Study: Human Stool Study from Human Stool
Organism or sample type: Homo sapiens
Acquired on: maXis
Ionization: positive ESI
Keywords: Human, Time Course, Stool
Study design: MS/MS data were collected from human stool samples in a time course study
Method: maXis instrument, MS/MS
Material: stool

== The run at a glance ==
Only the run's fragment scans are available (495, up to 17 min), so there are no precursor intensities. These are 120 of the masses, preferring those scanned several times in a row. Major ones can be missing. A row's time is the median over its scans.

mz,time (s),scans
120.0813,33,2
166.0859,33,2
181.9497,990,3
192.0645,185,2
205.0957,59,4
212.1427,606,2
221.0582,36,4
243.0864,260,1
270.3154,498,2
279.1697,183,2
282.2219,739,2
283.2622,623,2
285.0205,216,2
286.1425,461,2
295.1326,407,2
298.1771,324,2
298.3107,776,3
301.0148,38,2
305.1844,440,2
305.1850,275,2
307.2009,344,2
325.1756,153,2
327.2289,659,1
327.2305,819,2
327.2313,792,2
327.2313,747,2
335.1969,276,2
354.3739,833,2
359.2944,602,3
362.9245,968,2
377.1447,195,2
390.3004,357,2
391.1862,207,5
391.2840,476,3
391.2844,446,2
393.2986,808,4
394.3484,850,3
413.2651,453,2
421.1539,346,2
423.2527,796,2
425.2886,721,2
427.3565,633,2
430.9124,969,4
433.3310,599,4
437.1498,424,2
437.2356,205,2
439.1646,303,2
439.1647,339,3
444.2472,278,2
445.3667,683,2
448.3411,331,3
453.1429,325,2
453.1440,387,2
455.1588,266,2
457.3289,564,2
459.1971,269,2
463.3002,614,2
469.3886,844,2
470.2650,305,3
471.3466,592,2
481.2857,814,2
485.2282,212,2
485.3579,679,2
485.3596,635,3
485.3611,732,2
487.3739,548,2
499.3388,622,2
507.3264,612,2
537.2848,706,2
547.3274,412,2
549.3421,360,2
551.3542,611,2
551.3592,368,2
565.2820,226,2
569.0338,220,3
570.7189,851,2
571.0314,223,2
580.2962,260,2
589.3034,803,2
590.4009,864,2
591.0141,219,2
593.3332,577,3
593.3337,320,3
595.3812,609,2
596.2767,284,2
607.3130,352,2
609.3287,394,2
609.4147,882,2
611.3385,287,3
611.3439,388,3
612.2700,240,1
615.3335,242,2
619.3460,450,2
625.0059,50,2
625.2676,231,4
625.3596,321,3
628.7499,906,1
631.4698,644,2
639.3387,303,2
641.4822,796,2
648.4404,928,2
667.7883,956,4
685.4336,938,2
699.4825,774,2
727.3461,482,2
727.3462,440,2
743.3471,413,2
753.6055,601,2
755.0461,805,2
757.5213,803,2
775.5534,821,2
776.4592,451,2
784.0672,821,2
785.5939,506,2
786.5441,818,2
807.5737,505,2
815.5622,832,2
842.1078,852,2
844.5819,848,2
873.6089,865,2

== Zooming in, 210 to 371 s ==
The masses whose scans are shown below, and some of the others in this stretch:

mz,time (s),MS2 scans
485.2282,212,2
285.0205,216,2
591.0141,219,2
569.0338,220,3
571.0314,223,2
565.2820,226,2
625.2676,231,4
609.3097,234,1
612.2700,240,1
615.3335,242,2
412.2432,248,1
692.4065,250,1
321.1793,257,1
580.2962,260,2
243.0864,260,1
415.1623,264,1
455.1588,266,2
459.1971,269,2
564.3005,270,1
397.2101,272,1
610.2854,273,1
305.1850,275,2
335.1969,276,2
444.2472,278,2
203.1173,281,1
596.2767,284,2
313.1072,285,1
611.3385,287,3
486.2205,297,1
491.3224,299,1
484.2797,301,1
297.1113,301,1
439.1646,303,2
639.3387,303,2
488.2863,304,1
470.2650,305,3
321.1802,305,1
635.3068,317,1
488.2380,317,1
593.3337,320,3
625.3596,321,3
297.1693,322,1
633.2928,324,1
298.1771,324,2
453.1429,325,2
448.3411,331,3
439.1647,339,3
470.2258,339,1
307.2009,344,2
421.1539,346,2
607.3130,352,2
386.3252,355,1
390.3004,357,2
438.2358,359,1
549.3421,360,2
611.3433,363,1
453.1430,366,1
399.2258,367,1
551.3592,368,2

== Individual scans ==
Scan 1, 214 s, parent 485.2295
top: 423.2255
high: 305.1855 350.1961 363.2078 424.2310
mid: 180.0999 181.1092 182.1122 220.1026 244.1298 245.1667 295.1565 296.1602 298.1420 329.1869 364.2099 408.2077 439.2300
Formula candidates: C26H33N2O7+, score 0.16.

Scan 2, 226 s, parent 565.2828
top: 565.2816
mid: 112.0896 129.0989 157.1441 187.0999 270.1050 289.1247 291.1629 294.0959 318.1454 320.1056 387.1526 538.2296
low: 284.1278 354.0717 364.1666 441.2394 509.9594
The ion is C24H46NaO13+. Another ion of the same compound would help confirm this.

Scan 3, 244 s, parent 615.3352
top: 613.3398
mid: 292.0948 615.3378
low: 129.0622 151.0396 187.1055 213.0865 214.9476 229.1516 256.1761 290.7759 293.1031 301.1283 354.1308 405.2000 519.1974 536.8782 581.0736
The ion is C27H47N6O10+. This scan alone may not settle the call. Much of the strong signal is not assigned to this ion.

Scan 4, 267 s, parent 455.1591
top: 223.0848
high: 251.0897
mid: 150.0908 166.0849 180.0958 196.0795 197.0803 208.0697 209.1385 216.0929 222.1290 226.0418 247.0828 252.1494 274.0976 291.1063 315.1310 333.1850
Likely formula C22H23ClN6O3 ([M+H]+, ion C22H24ClN6O3+). This scan alone may not settle the call. Confidence 0.90.
Assigned peaks:
- 252.1494 C16H18N3+
- 222.1290 C16H16N+
- 208.0697 C9H10N3O3+
- 150.0908 C9H12NO+

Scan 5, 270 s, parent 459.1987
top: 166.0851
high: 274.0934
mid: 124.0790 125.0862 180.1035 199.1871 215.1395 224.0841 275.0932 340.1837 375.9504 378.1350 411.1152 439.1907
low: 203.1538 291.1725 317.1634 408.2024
Losses from the precursor: HF to 439.1907.

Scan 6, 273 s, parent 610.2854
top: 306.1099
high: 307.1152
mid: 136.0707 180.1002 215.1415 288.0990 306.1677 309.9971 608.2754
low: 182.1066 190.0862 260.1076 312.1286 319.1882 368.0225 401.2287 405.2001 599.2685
Formula candidates: C30H44NO12+, score 0.22.

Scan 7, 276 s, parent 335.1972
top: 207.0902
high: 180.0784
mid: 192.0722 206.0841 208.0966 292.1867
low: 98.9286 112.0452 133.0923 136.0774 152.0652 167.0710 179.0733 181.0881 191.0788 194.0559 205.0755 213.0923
[M+H]+ of C19H22N6, probably CN1CCN(Cc2ccc(-c3ccccc3-c3nn[nH]n3)cc2)CC1. This scan alone may not settle the call. Confidence 0.70.
Candidates for C19H22N6 [M+H]+, with the chance of each:
- CN1CCN(Cc2ccc(-c3ccccc3-c3nn[nH]n3)cc2)CC1 0.70
- CCCCC(N)=NCc1ccc(-c2ccccc2-c2nn[nH]n2)cc1 0.03
- not listed 0.27
Assigned peaks:
- 207.0902 C14H11N2+
- 205.0755 C14H9N2+
- 180.0784 C13H10N+

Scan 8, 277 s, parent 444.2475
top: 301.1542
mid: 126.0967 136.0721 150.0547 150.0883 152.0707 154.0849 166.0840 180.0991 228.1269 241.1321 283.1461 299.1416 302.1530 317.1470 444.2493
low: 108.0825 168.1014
Tentative composition C24H34N3O5+. This scan alone may not settle the call. Confidence 0.74.
Assigned peaks:
- 444.2493 C24H34N3O5+ (precursor)
- 317.1470 C17H21N2O4+
- 302.1530 C21H20NO+
- 299.1416 C22H19O+
- 241.1321 C15H17N2O+
- 168.1014 C9H14NO2+
- 166.0840 C9H12NO2+
- 154.0849 C8H12NO2+
- 152.0707 C8H10NO2+
- 150.0547 C8H8NO2+
- 136.0721 C3H10N3O3+

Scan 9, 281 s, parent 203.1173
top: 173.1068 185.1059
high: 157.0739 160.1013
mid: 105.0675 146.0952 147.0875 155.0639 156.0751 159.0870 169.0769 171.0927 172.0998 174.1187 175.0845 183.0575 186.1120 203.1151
Losses from the precursor: H2O to 185.1059, C2H4 to 175.0845, CH2O to 173.1068, C2H6O to 157.0739. Formula candidates: C12H15N2O+, score 0.93. If right, neutral C12H14N2O, [M+H]+. Assuming C12H15N2O+: fragment formulas: 185.1059 C12H13N2+, 175.0845 C10H11N2O+, 173.1068 C11H13N2+, 171.0927 C11H11N2+, 169.0769 C11H9N2+, 157.0739 C10H9N2+, 146.0952 C10H12N+.

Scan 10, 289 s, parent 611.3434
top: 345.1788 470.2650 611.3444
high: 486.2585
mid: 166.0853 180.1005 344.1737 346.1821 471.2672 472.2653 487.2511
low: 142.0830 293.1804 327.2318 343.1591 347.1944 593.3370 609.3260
Tentative composition C33H47N4O7+. Confidence 0.64.
Assigned peaks:
- 611.3444 C33H47N4O7+ (precursor)
- 593.3370 C33H45N4O6+ (H2O lost)
- 472.2653 C27H38NO6+
- 344.1737 C22H22N3O+
- 343.1591 C14H23N4O6+
- 327.2318 C22H31O2+
- 293.1804 C11H25N4O5+
- 180.1005 C10H14NO2+
- 166.0853 C9H12NO2+

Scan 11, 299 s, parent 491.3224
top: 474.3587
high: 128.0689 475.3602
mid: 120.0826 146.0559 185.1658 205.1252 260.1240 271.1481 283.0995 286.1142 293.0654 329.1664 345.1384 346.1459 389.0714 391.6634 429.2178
No annotation.

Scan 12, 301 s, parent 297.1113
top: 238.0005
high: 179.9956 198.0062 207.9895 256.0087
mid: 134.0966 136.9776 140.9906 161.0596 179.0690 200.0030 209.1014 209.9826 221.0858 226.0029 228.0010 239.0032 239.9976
Tentative composition C18H17O4+. Another ion of the same compound would help confirm this. Much of the strong signal is not assigned to this ion.

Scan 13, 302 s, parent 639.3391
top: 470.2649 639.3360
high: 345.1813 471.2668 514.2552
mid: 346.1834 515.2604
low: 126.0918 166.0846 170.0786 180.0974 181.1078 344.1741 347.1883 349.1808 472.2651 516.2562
Tentative composition C34H47N4O8+. Confidence 0.66.
Assigned peaks:
- 639.3360 C34H47N4O8+ (precursor)
- 180.0974 C5H14N3O4+
- 166.0846 C9H12NO2+
- 126.0918 C7H12NO+

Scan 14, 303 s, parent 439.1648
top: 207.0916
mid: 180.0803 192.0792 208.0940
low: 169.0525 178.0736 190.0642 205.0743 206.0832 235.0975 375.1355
Tentatively CC(O)CCc1nc(Cl)c(CO)n1Cc1ccc(-c2ccccc2-c2nn[nH]n2)cc1 or a related isomer (C22H23ClN6O2, [M+H]+). Confidence 0.52.
Candidates for C22H23ClN6O2 [M+H]+, with the chance of each:
- CC(O)CCc1nc(Cl)c(CO)n1Cc1ccc(-c2ccccc2-c2nn[nH]n2)cc1 0.28
- CCCC(O)c1nc(Cl)c(CO)n1Cc1ccc(-c2ccccc2-c2nn[nH]n2)cc1 0.06
- not listed 0.66
Assigned peaks:
- 180.0803 C13H10N+

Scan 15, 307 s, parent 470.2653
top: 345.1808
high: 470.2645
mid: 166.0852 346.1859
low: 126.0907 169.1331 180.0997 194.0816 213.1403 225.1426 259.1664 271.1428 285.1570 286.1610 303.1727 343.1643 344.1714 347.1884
Formula candidates: C26H36N3O5+, score 0.09.

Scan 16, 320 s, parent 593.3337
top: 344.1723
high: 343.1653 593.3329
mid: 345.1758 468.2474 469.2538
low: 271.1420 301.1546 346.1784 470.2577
Likely formula C33H44N4O6 ([M+H]+, ion C33H45N4O6+). Confidence 0.73. Class: Tetrapyrroles and derivatives.
Candidates for C33H44N4O6 [M+H]+, with the chance of each:
- CCC1=C(C)C(Cc2[nH]c(C=C3N=C(CC4NC(=O)C(C)C4CC)C(C)=C3CCC(=O)O)c(CCC(=O)O)c2C)NC1=O (in silico) 0.16
- not listed 0.84
Assigned peaks:
- 593.3329 C33H45N4O6+ (precursor)
- 469.2538 C28H37O6+
- 344.1723 C22H22N3O+

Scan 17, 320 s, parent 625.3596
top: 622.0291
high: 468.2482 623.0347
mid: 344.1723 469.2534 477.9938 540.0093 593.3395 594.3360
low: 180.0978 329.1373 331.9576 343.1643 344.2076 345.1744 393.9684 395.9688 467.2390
The ion is C34H49N4O7+. This scan alone may not settle the call. Much of the strong signal is not assigned to this ion.

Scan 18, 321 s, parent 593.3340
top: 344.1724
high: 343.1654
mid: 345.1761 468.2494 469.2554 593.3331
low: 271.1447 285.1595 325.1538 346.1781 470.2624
Likely formula C33H44N4O6 ([M+H]+, ion C33H45N4O6+). Confidence 0.88.
Candidates for C33H44N4O6 [M+H]+, with the chance of each:
- CCC1=C(C)C(=O)NC1CC1=NC(=Cc2[nH]c(CC3NC(=O)C(CC)C3C)c(C)c2CCC(=O)O)C(CCC(=O)O)=C1C (in silico) 0.12
- CCC=C(C)C(Cc1[nH]c(C=C2N=C(CC3NC(=O)C(C)=C3CC)C(C)=C2CCC(=O)O)c(CCC(=O)O)c1C)NC=O 0.04
- not listed 0.84
Assigned peaks:
- 593.3331 C33H45N4O6+ (precursor)
- 469.2554 C28H37O6+
- 344.1724 C22H22N3O+

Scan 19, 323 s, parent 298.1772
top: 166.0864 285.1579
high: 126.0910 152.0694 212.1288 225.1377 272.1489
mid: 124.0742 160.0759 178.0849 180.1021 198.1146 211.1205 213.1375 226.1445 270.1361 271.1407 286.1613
No annotation.

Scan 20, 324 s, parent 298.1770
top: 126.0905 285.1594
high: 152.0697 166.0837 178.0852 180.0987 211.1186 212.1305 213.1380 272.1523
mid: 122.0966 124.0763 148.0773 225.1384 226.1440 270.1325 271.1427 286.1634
Low-mass fragments fit 122.0966 C8H12N+.

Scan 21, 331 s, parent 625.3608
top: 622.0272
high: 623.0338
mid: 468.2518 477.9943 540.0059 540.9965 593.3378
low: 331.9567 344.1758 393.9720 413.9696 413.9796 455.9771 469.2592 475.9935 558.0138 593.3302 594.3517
The ion is C34H49N4O7+. This scan alone may not settle the call. Much of the strong signal is not assigned to this ion.

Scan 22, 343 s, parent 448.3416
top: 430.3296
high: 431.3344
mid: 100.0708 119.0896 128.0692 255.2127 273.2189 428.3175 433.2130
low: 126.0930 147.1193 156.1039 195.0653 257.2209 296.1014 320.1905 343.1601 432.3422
Tentative composition C27H46NO4+. Confidence 0.80.
Assigned peaks:
- 430.3296 C27H44NO3+ (H2O lost)
- 273.2189 C19H29O+
- 255.2127 C19H27+
- 195.0653 C10H11O4+
- 128.0692 C6H10NO2+

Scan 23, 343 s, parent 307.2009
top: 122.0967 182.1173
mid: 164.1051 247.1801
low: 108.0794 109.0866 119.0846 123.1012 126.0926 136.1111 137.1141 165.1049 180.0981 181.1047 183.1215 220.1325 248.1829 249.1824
Losses from the precursor: C2H4O2 to 247.1801. Formula candidates: C17H27N2O3+, score 0.56. If right, neutral C17H26N2O3, [M+H]+. Assuming C17H27N2O3+: fragment formulas: 247.1801 C15H23N2O+, 182.1173 C10H16NO2+, 164.1051 C10H14NO+, 136.1111 C9H14N+, 122.0967 C8H12N+, 108.0794 C7H10N+.

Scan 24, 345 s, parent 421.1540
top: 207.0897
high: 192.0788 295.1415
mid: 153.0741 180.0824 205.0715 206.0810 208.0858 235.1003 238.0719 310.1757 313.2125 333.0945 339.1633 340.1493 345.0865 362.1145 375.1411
[M+H]+ of C22H21ClN6O; best candidate, uncertain: Losartan Carboxaldehyde, CCCCc1nc(Cl)c(C=O)n1Cc1ccc(-c2ccccc2-c2nn[nH]n2)cc1. Confidence 0.58. Class: Azoles.
Candidates for C22H21ClN6O [M+H]+, with the chance of each:
- Losartan Carboxaldehyde, CCCCc1nc(Cl)c(C=O)n1Cc1ccc(-c2ccccc2-c2nn[nH]n2)cc1 0.58
- not listed 0.42
Assigned peaks:
- 362.1145 C20H17ClN5+ (C2H5NO lost)
- 345.0865 C20H14ClN4+ (C2H8N2O lost)
- 235.1003 C13H16ClN2+
- 207.0897 C14H11N2+
- 206.0810 C6H13ClN5O+
- 192.0788 C14H10N+

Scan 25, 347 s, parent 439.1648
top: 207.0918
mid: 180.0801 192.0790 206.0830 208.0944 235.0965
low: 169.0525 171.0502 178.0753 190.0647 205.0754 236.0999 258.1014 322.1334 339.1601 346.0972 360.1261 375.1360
Tentatively CC(O)CCc1nc(Cl)c(CO)n1Cc1ccc(-c2ccccc2-c2nn[nH]n2)cc1 or a related isomer (C22H23ClN6O2, [M+H]+). Confidence 0.52.
Candidates for C22H23ClN6O2 [M+H]+, with the chance of each:
- CC(O)CCc1nc(Cl)c(CO)n1Cc1ccc(-c2ccccc2-c2nn[nH]n2)cc1 0.24
- CCCC(O)c1nc(Cl)c(CO)n1Cc1ccc(-c2ccccc2-c2nn[nH]n2)cc1 0.06
- not listed 0.70
Assigned peaks:
- 190.0647 C14H8N+
- 180.0801 C13H10N+
- 169.0525 C8H10ClN2+

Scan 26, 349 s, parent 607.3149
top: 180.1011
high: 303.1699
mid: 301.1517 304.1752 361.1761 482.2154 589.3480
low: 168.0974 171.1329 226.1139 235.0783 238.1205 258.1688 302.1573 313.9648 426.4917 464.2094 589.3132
Likely formula C33H42N4O7 ([M+H]+, ion C33H43N4O7+). Confidence 0.82. Class: Tetrapyrroles and derivatives. This scan alone may not settle the call.
Assigned peaks:
- 482.2154 C27H32NO7+
- 464.2094 C27H30NO6+
- 258.1688 C13H24NO4+
- 235.0783 C9H15O7+
- 180.1011 C10H14NO2+
- 168.0974 C4H14N3O4+

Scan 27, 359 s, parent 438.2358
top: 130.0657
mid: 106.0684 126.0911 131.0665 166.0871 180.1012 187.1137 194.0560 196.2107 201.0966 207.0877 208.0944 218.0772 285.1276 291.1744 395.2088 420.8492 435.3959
Tentative composition C25H32N3O4+. This scan alone may not settle the call. Confidence 0.89.
Assigned peaks:
- 291.1744 C21H23O+
- 208.0944 C11H14NO3+
- 194.0560 C8H8N3O3+
- 180.1012 C10H14NO2+
- 166.0871 C9H12NO2+
- 130.0657 C9H8N+
- 126.0911 C7H12NO+

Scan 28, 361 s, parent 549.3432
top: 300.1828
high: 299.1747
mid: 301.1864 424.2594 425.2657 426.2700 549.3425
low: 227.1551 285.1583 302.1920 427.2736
Likely formula C32H44N4O4 ([M+H]+, ion C32H45N4O4+). This scan alone may not settle the call. Confidence 0.81.
Assigned peaks:
- 549.3425 C32H45N4O4+ (precursor)
- 425.2657 C27H37O4+
- 299.1747 C18H23N2O2+

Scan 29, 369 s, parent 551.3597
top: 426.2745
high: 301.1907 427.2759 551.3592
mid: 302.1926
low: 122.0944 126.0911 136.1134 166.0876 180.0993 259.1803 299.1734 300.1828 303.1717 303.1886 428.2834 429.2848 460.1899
Tentative composition C32H47N4O4+. Confidence 0.50.
Assigned peaks:
- 551.3592 C32H47N4O4+ (precursor)
- 126.0911 C7H12NO+

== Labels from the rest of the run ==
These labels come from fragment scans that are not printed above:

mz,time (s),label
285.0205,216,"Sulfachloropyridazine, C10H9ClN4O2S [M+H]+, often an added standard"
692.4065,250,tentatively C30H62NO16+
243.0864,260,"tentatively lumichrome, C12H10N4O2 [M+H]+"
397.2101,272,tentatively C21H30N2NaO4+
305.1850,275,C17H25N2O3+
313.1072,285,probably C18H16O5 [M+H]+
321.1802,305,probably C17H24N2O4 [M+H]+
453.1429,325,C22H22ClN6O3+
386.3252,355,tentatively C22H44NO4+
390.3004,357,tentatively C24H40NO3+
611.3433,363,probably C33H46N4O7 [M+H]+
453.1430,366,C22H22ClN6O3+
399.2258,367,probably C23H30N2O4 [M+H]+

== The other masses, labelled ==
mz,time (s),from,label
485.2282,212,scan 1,not assigned
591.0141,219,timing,"probably [2M+Na]+ of the molecule that gives 285.0205 (Sulfachloropyridazine), often an added standard"
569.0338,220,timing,"probably [2M+H]+ of the molecule that gives 285.0205 (Sulfachloropyridazine), often an added standard"
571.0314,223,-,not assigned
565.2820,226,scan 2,probably C24H46NaO13+
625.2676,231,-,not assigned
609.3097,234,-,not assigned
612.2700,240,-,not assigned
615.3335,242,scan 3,probably C27H47N6O10+ (the spectrum may be mixed)
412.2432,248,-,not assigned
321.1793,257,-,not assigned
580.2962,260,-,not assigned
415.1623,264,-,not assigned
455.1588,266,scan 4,probably C22H23ClN6O3 [M+H]+
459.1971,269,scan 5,not assigned
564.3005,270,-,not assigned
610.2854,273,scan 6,not assigned
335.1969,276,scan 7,"likely CN1CCN(Cc2ccc(-c3ccccc3-c3nn[nH]n3)cc2)CC1, C19H22N6 [M+H]+"
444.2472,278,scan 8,tentatively C24H34N3O5+
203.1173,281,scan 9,not assigned
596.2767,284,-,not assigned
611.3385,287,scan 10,tentatively C33H47N4O7+
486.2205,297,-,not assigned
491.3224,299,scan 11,not assigned
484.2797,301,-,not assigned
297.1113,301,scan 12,tentatively C18H17O4+ (the spectrum may be mixed)
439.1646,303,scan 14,"tentatively CC(O)CCc1nc(Cl)c(CO)n1Cc1ccc(-c2ccccc2-c2nn[nH]n2)cc1 or an isomer, C22H23ClN6O2 [M+H]+"
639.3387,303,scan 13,tentatively C34H47N4O8+
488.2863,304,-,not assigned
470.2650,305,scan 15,not assigned
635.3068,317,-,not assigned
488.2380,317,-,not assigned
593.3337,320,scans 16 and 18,probably C33H44N4O6 [M+H]+
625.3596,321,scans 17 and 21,probably C34H49N4O7+ (the spectrum may be mixed)
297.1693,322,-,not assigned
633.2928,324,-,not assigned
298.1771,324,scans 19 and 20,not assigned
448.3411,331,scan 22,tentatively C27H46NO4+
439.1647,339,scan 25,"tentatively CC(O)CCc1nc(Cl)c(CO)n1Cc1ccc(-c2ccccc2-c2nn[nH]n2)cc1 or an isomer, C22H23ClN6O2 [M+H]+"
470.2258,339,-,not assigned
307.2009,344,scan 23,not assigned
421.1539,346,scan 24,"tentatively Losartan Carboxaldehyde, C22H21ClN6O [M+H]+"
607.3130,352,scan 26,probably C33H42N4O7 [M+H]+
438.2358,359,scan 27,tentatively C25H32N3O4+
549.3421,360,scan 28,probably C32H44N4O4 [M+H]+
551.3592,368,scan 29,tentatively C32H47N4O4+

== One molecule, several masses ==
- At 216 s, 3 masses probably come from one molecule, Sulfachloropyridazine (C10H9ClN4O2S), often an added standard: 285.0205 [M+H]+, 569.0338 [2M+H]+ and 591.0141 [2M+Na]+.